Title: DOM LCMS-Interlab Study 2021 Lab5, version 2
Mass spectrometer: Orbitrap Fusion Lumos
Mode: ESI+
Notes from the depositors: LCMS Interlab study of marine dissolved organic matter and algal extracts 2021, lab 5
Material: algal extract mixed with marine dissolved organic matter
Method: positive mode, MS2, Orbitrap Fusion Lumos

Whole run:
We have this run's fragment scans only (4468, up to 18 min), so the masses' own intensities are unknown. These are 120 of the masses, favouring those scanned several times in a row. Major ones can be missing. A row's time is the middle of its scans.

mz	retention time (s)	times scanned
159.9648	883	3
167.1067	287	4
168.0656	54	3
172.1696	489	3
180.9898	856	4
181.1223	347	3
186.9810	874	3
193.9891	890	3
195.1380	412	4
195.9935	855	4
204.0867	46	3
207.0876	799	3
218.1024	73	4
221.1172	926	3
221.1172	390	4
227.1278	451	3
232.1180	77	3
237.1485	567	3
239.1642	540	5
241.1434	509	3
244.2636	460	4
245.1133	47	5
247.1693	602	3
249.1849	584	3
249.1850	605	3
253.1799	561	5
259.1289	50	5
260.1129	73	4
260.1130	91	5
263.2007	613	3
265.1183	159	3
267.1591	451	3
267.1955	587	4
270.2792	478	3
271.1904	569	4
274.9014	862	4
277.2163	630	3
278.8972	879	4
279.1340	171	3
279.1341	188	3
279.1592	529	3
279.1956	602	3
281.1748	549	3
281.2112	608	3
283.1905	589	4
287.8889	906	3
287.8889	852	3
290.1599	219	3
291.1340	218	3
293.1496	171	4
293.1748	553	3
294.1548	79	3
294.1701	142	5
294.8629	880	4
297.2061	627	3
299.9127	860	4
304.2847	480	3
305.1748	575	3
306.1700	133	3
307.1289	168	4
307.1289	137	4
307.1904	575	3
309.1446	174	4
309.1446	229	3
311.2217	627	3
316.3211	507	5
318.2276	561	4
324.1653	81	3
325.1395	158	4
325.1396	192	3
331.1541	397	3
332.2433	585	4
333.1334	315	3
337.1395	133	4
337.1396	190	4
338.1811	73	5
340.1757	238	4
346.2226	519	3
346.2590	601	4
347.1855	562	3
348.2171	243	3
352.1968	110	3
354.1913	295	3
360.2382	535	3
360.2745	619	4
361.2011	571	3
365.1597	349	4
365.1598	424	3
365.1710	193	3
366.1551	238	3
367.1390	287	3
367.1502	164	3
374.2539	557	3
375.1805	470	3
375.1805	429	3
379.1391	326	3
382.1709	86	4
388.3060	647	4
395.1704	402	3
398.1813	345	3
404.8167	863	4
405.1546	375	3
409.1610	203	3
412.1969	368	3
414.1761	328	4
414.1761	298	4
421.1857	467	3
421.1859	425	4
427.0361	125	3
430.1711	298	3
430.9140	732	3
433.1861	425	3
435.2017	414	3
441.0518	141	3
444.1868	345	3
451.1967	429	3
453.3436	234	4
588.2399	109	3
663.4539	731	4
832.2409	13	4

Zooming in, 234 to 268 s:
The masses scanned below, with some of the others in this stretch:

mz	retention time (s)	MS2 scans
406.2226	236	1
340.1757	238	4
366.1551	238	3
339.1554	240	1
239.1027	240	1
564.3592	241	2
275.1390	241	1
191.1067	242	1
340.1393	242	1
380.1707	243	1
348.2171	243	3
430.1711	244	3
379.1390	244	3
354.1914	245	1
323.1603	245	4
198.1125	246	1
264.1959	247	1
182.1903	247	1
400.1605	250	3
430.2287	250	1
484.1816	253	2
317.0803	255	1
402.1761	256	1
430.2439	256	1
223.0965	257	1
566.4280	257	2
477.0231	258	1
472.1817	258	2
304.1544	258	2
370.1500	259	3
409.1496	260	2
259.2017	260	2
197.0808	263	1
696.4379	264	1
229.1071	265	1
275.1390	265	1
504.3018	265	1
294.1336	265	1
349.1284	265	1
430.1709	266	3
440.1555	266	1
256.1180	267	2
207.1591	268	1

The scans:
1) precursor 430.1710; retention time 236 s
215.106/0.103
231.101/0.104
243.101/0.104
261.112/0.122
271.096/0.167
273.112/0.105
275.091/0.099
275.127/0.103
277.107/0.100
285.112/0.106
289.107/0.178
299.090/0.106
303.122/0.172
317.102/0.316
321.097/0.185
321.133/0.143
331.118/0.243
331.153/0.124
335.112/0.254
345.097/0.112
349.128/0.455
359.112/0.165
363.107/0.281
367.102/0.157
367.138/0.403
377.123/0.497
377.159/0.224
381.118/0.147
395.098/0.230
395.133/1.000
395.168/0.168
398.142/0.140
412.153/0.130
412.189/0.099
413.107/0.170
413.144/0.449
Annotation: C19H28NO10+; most likely C19H24O10 as [M+NH4]+. No structure assigned.
Annotated peaks: 215.106: C14H15O2+; 231.101: C14H15O3+; 261.112: C15H17O4+; 271.096: C16H15O4+; 273.112: C16H17O4+; 275.127: C16H19O4+; 277.107: C15H17O5+; 285.112: C17H17O4+; 289.107: C16H17O5+; 299.090: C17H15O5+; 303.122: C17H19O5+; 317.102: C17H17O6+; 321.097: C16H17O7+; 321.133: C17H21O6+; 331.118: C18H19O6+; 335.112: C17H19O7+; 349.128: C18H21O7+; 359.112: C19H19O7+; 363.107: C18H19O8+; 367.102: C17H19O9+; 367.138: C18H23O8+ (loss of CH5NO2); 377.123: C19H21O8+ (loss of 2 H2O + NH3); 381.118: C18H21O9+; 395.133: C19H23O9+ (loss of H2O + NH3); 413.144: C19H25O10+ (loss of NH3)

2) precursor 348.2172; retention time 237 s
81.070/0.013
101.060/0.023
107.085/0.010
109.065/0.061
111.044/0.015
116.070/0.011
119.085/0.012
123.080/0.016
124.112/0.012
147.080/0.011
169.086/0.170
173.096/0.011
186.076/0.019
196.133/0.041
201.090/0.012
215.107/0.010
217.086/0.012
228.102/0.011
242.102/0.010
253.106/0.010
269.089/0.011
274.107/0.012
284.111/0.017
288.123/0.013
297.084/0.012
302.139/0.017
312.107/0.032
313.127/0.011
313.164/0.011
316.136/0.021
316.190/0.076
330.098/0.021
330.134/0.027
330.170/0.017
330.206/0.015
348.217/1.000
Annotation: The ion is C20H30NO4+.
Annotated peaks: 81.070: C6H9+; 101.060: C5H9O2+; 107.085: C8H11+; 109.065: C7H9O+; 111.044: C6H7O2+; 116.070: C5H10NO2+; 119.085: C9H11+; 123.080: C8H11O+; 124.112: C8H14N+; 147.080: C10H11O+; 169.086: C9H13O3+; 173.096: C12H13O+; 186.076: C8H12NO4+; 196.133: C11H18NO2+; 201.090: C13H13O2+; 215.107: C14H15O2+; 217.086: C13H13O3+; 316.190: C19H26NO3+ (loss of CH4O); 330.206: C20H28NO3+ (loss of H2O); 348.217: C20H30NO4+ precursor

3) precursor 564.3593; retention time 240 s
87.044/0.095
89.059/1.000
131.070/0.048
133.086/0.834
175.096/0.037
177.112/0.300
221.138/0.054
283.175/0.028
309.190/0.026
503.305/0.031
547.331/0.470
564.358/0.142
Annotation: dodecaethylene glycol, C24H50O13, [M+NH4]+, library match (level 2). SMILES C(COCCOCCO)OCCOCCOCCOCCOCCOCCOCCOCCOCCO.
Annotated peaks: 87.044: C4H7O2+; 89.059: C4H9O2+ (piece *CCOCCO); 131.070: C6H11O3+; 133.086: C6H13O3+ (piece *CCOCCOCCO); 175.096: C8H15O4+; 177.112: C8H17O4+ (piece *CCOCCOCCOCCO); 221.138: C10H21O5+ (piece *CCOCCOCCOCCOCCO); 309.190: C14H29O7+ (piece *CCOCCOCCOCCOCCOCCOCCO); 503.305: C22H47O12+ (piece *OCCOCCOCCOCCOCCOCCOCCOCCOCCOCCOCCO); 547.331: C24H51O13+ (loss of NH3); 564.358: C24H54NO13+ precursor

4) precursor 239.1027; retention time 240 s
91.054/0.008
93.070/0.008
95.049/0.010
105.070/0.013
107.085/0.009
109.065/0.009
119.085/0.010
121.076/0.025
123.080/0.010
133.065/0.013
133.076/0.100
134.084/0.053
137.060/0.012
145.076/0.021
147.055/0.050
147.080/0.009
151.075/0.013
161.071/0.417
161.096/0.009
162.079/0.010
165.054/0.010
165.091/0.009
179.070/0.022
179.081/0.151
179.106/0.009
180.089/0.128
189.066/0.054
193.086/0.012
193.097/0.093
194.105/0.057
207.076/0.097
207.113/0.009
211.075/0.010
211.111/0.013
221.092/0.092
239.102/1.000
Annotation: C11H15N2O4+; most likely C11H14N2O4 as [M+H]+. No structure assigned.
Annotated peaks: 121.076: C7H9N2+; 133.076: C8H9N2+; 134.084: C8H10N2+•; 145.076: C9H9N2+ (loss of C2H6O4); 147.055: C8H7N2O+ (loss of C3H8O3); 161.071: C9H9N2O+ (loss of C2H6O3); 179.070: C10H11O3+ (loss of CH4N2O); 179.081: C9H11N2O2+ (loss of C2H4O2); 180.089: C9H12N2O2+•; 189.066: C10H9N2O2+; 193.097: C10H13N2O2+ (loss of CH2O2); 194.105: C10H14N2O2+•; 207.076: C10H11N2O3+ (loss of CH4O); 221.092: C11H13N2O3+ (loss of H2O); 239.102: C11H15N2O4+ precursor
Ranked candidates for C11H14N2O4 [M+H]+: 3-[5-(3-methoxy-3-oxopropyl)pyrazin-2-yl]propanoic acid, COC(=O)CCc1cnc(CCC(=O)O)cn1 (17%); not listed (83%)

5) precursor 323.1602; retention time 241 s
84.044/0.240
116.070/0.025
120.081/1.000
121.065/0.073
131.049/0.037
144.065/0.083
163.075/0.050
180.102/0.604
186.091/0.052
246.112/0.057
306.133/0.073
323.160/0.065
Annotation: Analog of 3-amino-4-((1-methoxy-1-oxo-3-phenylpropan-2-yl)amino)-2-oxobutanoic acid pentanoyl chloride (CCCCC(=O)NC(CNC(Cc1ccccc1)C(=O)OC)C(=O)C(=O)O); mass difference -56.0262, -C3H4O. That gives C16H22N2O5 ([M+H]+). Treat the relationship as a lead only.
Annotated peaks: 116.070: C5H10NO2+; 120.081: C8H10N+; 121.065: C8H9O+; 131.049: C9H7O+; 144.065: C6H10NO3+; 163.075: C10H11O2+; 180.102: C10H14NO2+; 323.160: C16H23N2O5+ precursor

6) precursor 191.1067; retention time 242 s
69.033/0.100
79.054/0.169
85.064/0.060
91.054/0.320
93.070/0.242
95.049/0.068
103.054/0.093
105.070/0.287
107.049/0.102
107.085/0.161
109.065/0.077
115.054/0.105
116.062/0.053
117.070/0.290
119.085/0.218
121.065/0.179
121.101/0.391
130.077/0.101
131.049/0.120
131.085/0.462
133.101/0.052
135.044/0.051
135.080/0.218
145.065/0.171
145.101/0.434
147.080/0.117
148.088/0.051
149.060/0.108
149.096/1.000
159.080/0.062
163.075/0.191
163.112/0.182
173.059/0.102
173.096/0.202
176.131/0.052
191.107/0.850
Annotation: The ion is C12H15O2+.
Annotated peaks: 69.033: C4H5O+; 79.054: C6H7+; 85.064: C5H9O+; 91.054: C7H7+; 93.070: C7H9+ (loss of C5H6O2); 95.049: C6H7O+ (loss of C6H8O); 103.054: C8H7+ (loss of C4H8O2); 105.070: C8H9+ (loss of C4H6O2); 107.049: C7H7O+ (loss of C5H8O); 107.085: C8H11+ (loss of C4H4O2); 109.065: C7H9O+ (loss of C5H6O); 115.054: C9H7+ (loss of C3H8O2); 117.070: C9H9+ (loss of C3H6O2); 119.085: C9H11+ (loss of C3H4O2); 121.065: C8H9O+ (loss of C4H6O); 121.101: C9H13+ (loss of C3H2O2); 130.077: C10H10+•; 131.049: C9H7O+ (loss of C3H8O); 131.085: C10H11+ (loss of C2H4O2); 133.101: C10H13+ (loss of C2H2O2); 135.044: C8H7O2+ (loss of C4H8); 135.080: C9H11O+ (loss of C3H4O); 145.065: C10H9O+ (loss of C2H6O); 145.101: C11H13+ (loss of CH2O2); 147.080: C10H11O+ (loss of C2H4O); 149.060: C9H9O2+ (loss of C3H6); 149.096: C10H13O+ (loss of C2H2O); 159.080: C11H11O+ (loss of CH4O); 163.075: C10H11O2+ (loss of C2H4); 163.112: C11H15O+ (loss of CO); 173.096: C12H13O+ (loss of H2O); 191.107: C12H15O2+ precursor

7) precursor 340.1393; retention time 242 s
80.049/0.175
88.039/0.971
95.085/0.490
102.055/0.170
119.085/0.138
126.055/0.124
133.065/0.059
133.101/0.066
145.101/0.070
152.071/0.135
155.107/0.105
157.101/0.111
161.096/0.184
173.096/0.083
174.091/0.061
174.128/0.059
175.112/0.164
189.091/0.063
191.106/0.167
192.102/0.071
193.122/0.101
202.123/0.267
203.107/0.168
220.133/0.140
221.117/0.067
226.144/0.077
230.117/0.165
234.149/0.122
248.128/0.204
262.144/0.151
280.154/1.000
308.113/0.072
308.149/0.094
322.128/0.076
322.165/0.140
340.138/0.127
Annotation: The ion is C16H22NO7+.
Annotated peaks: 80.049: C5H6N+; 88.039: C3H6NO2+; 95.085: C7H11+; 102.055: C4H8NO2+; 119.085: C9H11+; 126.055: C6H8NO2+; 133.065: C9H9O+; 133.101: C10H13+; 145.101: C11H13+; 152.071: C8H10NO2+; 155.107: C9H15O2+; 157.101: C12H13+; 161.096: C11H13O+; 173.096: C12H13O+; 174.091: C11H12NO+; 174.128: C12H16N+; 175.112: C12H15O+; 189.091: C12H13O2+; 191.106: C12H15O2+; 192.102: C11H14NO2+; 193.122: C12H17O2+; 202.123: C13H16NO+; 203.107: C13H15O2+; 220.133: C13H18NO2+; 221.117: C13H17O3+; 226.144: C12H20NO3+; 230.117: C14H16NO2+; 234.149: C14H20NO2+; 248.128: C14H18NO3+ (loss of C2H4O4); 262.144: C15H20NO3+ (loss of CH2O4); 308.113: C15H18NO6+ (loss of CH4O); 322.128: C16H20NO6+ (loss of H2O); 340.138: C16H22NO7+ precursor

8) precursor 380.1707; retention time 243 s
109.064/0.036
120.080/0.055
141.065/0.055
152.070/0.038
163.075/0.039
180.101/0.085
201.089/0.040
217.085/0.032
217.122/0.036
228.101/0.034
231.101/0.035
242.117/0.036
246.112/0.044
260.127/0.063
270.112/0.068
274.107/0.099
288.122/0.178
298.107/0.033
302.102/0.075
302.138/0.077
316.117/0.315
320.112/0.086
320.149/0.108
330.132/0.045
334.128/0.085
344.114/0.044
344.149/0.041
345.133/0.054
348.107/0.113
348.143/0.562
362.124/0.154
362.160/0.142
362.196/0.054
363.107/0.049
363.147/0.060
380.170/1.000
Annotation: The ion is C19H26NO7+.
Annotated peaks: 109.064: C7H9O+; 120.080: C8H10N+; 152.070: C8H10NO2+; 163.075: C10H11O2+; 180.101: C10H14NO2+; 217.085: C13H13O3+; 217.122: C14H17O2+; 228.101: C14H14NO2+; 231.101: C14H15O3+; 242.117: C15H16NO2+; 246.112: C14H16NO3+; 260.127: C15H18NO3+; 270.112: C16H16NO3+; 274.107: C15H16NO4+; 288.122: C16H18NO4+ (loss of C3H8O3); 298.107: C17H16NO4+; 302.102: C16H16NO5+; 302.138: C17H20NO4+ (loss of C2H6O3); 316.117: C17H18NO5+; 320.112: C16H18NO6+ (loss of C3H8O); 320.149: C17H22NO5+ (loss of C2H4O2); 330.132: C18H20NO5+; 334.128: C17H20NO6+ (loss of C2H6O); 344.149: C19H22NO5+ (loss of 2 H2O); 345.133: C19H21O6+ (loss of H2O + NH3); 348.143: C18H22NO6+ (loss of CH4O); 362.160: C19H24NO6+ (loss of H2O); 380.170: C19H26NO7+ precursor

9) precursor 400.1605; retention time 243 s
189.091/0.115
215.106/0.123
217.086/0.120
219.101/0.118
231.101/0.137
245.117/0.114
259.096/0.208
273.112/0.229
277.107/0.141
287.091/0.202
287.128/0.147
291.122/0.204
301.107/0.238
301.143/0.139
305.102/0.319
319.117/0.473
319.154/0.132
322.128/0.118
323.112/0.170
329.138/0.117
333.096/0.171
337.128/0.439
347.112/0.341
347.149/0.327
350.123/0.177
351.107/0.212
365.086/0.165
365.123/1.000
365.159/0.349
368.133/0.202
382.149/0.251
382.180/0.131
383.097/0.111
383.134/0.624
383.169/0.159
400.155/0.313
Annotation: The ion is C18H26NO9+.
Annotated peaks: 189.091: C12H13O2+; 215.106: C14H15O2+; 217.086: C13H13O3+; 219.101: C13H15O3+; 231.101: C14H15O3+; 245.117: C15H17O3+; 259.096: C15H15O4+; 273.112: C16H17O4+; 277.107: C15H17O5+; 287.091: C16H15O5+; 287.128: C17H19O4+; 291.122: C16H19O5+; 301.107: C17H17O5+; 305.102: C16H17O6+; 319.117: C17H19O6+; 322.128: C16H20NO6+ (loss of C2H6O3); 323.112: C16H19O7+ (loss of C2H7NO2); 333.096: C17H17O7+; 337.128: C17H21O7+ (loss of CH5NO2); 347.112: C18H19O7+ (loss of 2 H2O + NH3); 350.123: C17H20NO7+; 351.107: C17H19O8+; 365.123: C18H21O8+ (loss of H2O + NH3); 368.133: C17H22NO8+ (loss of CH4O); 382.149: C18H24NO8+ (loss of H2O); 383.134: C18H23O9+ (loss of NH3); 400.155: C18H26NO9+ precursor

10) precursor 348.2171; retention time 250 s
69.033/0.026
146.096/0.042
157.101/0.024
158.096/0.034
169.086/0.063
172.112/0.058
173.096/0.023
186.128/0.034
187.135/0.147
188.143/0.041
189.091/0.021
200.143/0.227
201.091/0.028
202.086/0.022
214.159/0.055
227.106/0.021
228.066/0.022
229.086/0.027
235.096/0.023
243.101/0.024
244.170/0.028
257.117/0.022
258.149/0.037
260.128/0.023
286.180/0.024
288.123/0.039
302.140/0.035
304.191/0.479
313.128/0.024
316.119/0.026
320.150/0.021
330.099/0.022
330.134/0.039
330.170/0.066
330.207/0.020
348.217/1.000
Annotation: C20H30NO4+; most likely C20H29NO4 as [M+H]+. No structure assigned.
Annotated peaks: 69.033: C4H5O+; 146.096: C10H12N+; 157.101: C12H13+; 158.096: C11H12N+; 169.086: C9H13O3+; 172.112: C12H14N+; 173.096: C12H13O+; 186.128: C13H16N+; 187.135: C13H17N+•; 188.143: C13H18N+; 189.091: C12H13O2+; 200.143: C14H18N+; 201.091: C13H13O2+; 202.086: C12H12NO2+; 214.159: C15H20N+; 235.096: C13H15O4+; 244.170: C16H22NO+; 258.149: C16H20NO2+ (loss of C4H10O2); 260.128: C15H18NO3+ (loss of C5H12O); 286.180: C18H24NO2+ (loss of C2H6O2); 304.191: C18H26NO3+ (loss of C2H4O); 348.217: C20H30NO4+ precursor

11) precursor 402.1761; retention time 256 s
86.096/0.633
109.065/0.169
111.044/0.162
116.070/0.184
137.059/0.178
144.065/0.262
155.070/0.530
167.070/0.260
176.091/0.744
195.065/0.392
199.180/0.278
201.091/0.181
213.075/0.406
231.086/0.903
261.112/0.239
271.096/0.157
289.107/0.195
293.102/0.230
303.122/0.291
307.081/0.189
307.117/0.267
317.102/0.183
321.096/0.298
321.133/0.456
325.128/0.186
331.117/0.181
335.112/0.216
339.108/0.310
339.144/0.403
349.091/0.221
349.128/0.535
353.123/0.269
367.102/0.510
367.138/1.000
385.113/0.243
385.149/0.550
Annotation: The ion is C18H28NO9+.
Annotated peaks: 109.065: C7H9O+; 111.044: C6H7O2+; 137.059: C8H9O2+; 155.070: C8H11O3+; 167.070: C9H11O3+; 176.091: C7H14NO4+; 195.065: C10H11O4+; 201.091: C13H13O2+; 213.075: C10H13O5+; 231.086: C10H15O6+; 261.112: C15H17O4+; 271.096: C16H15O4+; 289.107: C16H17O5+; 293.102: C15H17O6+; 303.122: C17H19O5+; 307.081: C15H15O7+; 307.117: C16H19O6+; 317.102: C17H17O6+; 321.096: C16H17O7+; 321.133: C17H21O6+; 325.128: C16H21O7+ (loss of C2H7NO2); 331.117: C18H19O6+; 335.112: C17H19O7+; 339.108: C16H19O8+; 339.144: C17H23O7+ (loss of CH5NO2); 349.128: C18H21O7+ (loss of 2 H2O + NH3); 353.123: C17H21O8+; 367.138: C18H23O8+ (loss of H2O + NH3); 385.149: C18H25O9+ (loss of NH3)

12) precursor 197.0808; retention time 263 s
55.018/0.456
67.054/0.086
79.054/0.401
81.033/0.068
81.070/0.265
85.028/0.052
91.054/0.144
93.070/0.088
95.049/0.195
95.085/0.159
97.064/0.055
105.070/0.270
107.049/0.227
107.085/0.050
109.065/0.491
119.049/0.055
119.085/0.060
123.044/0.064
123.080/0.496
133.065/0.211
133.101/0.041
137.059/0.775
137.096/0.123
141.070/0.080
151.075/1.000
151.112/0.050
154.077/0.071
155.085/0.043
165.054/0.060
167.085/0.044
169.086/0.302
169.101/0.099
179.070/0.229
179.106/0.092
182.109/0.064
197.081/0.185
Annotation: The ion is C10H13O4+.
Annotated peaks: 55.018: C3H3O+; 67.054: C5H7+; 79.054: C6H7+; 81.033: C5H5O+; 81.070: C6H9+; 85.028: C4H5O2+; 91.054: C7H7+; 93.070: C7H9+; 95.049: C6H7O+; 95.085: C7H11+; 97.064: C6H9O+; 105.070: C8H9+ (loss of C2H4O4); 107.049: C7H7O+ (loss of C3H6O3); 107.085: C8H11+ (loss of C2H2O4); 109.065: C7H9O+ (loss of C3H4O3); 119.049: C8H7O+ (loss of C2H6O3); 119.085: C9H11+ (loss of CH2O4); 123.044: C7H7O2+ (loss of C3H6O2); 123.080: C8H11O+ (loss of C2H2O3); 133.065: C9H9O+ (loss of CH2O2 + H2O); 137.059: C8H9O2+ (loss of C2H4O2); 151.075: C9H11O2+ (loss of CH2O2); 165.054: C9H9O3+ (loss of CH4O); 169.086: C9H13O3+ (loss of CO); 179.070: C10H11O3+ (loss of H2O); 197.081: C10H13O4+ precursor

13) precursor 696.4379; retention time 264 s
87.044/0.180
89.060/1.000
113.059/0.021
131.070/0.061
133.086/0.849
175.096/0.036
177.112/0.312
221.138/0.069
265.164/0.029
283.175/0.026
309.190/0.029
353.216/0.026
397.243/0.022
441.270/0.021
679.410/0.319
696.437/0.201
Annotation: Likely HO-PEG15-OH, OCCOCCOCCOCCOCCOCCOCCOCCOCCOCCOCCOCCOCCOCCOCCO (C30H62O16, [M+NH4]+).
Annotated peaks: 87.044: C4H7O2+; 89.060: C4H9O2+ (piece *CCOCCO); 131.070: C6H11O3+; 133.086: C6H13O3+ (piece *CCOCCOCCO); 177.112: C8H17O4+ (piece *CCOCCOCCOCCO); 221.138: C10H21O5+ (piece *CCOCCOCCOCCOCCO); 679.410: C30H63O16+ (loss of NH3); 696.437: C30H66NO16+ precursor
Ranked candidates for C30H62O16 [M+NH4]+: HO-PEG15-OH, OCCOCCOCCOCCOCCOCCOCCOCCOCCOCCOCCOCCOCCOCCOCCO (87%); not listed (13%)

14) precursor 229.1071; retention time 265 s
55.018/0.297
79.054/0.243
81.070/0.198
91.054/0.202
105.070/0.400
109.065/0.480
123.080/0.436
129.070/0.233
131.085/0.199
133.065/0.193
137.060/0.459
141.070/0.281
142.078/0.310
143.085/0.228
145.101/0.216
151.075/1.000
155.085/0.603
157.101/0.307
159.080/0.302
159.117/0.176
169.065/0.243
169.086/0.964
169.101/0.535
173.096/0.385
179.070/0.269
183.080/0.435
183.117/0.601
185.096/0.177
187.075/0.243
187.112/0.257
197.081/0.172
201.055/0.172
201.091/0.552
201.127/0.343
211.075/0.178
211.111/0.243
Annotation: C11H17O5+; most likely C11H16O5 as [M+H]+. No structure assigned.

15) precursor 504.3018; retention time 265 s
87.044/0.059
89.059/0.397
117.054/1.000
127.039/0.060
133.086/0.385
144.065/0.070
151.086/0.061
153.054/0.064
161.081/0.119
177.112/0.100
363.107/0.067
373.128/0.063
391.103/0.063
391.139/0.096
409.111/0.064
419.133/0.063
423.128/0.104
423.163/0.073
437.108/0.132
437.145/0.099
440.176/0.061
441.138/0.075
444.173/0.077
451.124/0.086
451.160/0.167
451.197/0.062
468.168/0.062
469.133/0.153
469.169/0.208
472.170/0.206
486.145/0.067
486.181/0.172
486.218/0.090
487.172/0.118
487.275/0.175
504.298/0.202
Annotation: Tentative composition C21H46NO12+.
Annotated peaks: 87.044: C4H7O2+; 89.059: C4H9O2+; 117.054: C5H9O3+; 127.039: C6H7O3+; 133.086: C6H13O3+; 144.065: C6H10NO3+; 153.054: C8H9O3+; 161.081: C7H13O4+; 177.112: C8H17O4+; 487.275: C21H43O12+ (loss of NH3); 504.298: C21H46NO12+ precursor

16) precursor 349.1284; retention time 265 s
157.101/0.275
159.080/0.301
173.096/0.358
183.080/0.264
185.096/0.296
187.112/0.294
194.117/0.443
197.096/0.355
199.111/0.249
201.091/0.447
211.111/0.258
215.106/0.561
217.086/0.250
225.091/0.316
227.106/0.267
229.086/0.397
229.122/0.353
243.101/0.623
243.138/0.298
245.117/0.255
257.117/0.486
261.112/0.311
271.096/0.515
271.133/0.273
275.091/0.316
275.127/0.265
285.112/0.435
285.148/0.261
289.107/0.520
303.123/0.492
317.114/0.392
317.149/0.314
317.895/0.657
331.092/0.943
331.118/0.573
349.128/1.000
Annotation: C18H21O7+; most likely C18H20O7 as [M+H]+. No structure assigned.
Annotated peaks: 157.101: C12H13+; 159.080: C11H11O+; 173.096: C12H13O+; 183.080: C13H11O+; 185.096: C13H13O+; 187.112: C13H15O+; 197.096: C14H13O+; 199.111: C14H15O+; 201.091: C13H13O2+; 211.111: C15H15O+; 215.106: C14H15O2+; 217.086: C13H13O3+; 225.091: C15H13O2+; 227.106: C15H15O2+; 229.086: C14H13O3+; 229.122: C15H17O2+; 243.101: C15H15O3+; 243.138: C16H19O2+; 245.117: C15H17O3+; 257.117: C16H17O3+ (loss of C2H4O4); 261.112: C15H17O4+ (loss of C3H4O3); 271.096: C16H15O4+ (loss of C2H6O3); 271.133: C17H19O3+ (loss of CH2O4); 275.091: C15H15O5+ (loss of C3H6O2); 275.127: C16H19O4+ (loss of C2H2O3); 285.112: C17H17O4+ (loss of CH2O2 + H2O); 289.107: C16H17O5+ (loss of C2H4O2); 303.123: C17H19O5+ (loss of CH2O2); 331.118: C18H19O6+ (loss of H2O); 349.128: C18H21O7+ precursor

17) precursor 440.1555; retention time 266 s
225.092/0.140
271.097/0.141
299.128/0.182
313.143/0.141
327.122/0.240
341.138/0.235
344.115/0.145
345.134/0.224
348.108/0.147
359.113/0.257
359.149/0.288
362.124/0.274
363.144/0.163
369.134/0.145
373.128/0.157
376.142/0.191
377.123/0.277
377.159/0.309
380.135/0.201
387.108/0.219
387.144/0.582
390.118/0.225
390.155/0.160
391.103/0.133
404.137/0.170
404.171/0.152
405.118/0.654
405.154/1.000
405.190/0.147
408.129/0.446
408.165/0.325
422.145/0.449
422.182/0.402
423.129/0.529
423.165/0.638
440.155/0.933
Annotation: Tentative composition C20H26NO10+.

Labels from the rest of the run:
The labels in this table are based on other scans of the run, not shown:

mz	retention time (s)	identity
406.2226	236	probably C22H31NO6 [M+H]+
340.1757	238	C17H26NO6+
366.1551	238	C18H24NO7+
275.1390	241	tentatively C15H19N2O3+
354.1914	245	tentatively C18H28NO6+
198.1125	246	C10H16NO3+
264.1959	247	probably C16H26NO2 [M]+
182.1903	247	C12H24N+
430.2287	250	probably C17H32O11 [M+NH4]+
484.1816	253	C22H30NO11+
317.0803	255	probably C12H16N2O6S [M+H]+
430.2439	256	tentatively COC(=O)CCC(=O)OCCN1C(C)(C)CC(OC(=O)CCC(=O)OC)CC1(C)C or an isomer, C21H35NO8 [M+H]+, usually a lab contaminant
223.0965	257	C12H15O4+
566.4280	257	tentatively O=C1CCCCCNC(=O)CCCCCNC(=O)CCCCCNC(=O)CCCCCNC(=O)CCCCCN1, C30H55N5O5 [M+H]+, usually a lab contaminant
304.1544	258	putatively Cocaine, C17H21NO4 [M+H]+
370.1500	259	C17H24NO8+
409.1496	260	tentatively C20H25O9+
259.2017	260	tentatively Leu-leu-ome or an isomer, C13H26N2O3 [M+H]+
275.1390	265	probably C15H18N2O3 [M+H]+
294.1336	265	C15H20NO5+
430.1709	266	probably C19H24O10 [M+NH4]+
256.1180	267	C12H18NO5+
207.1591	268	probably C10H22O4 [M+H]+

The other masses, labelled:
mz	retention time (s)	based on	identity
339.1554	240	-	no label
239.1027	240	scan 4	probably C11H14N2O4 [M+H]+
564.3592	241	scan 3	putatively dodecaethylene glycol, C24H50O13 [M+NH4]+, usually a lab contaminant
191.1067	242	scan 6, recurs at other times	C12H15O2+ (perhaps background, or a peak's tail)
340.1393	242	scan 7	C16H22NO7+
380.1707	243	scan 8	C19H26NO7+
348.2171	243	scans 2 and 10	probably C20H29NO4 [M+H]+
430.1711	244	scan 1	probably C19H24O10 [M+NH4]+
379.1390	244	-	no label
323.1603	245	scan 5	probably C16H22N2O5 [M+H]+
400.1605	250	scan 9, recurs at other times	C18H26NO9+ (perhaps background, or a peak's tail)
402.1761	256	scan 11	C18H28NO9+
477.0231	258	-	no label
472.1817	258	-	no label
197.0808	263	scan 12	C10H13O4+
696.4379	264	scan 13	likely HO-PEG15-OH, C30H62O16 [M+NH4]+, usually a lab contaminant
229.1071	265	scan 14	probably C11H16O5 [M+H]+
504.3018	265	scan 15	tentatively C21H46NO12+
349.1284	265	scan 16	probably C18H20O7 [M+H]+
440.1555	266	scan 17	tentatively C20H26NO10+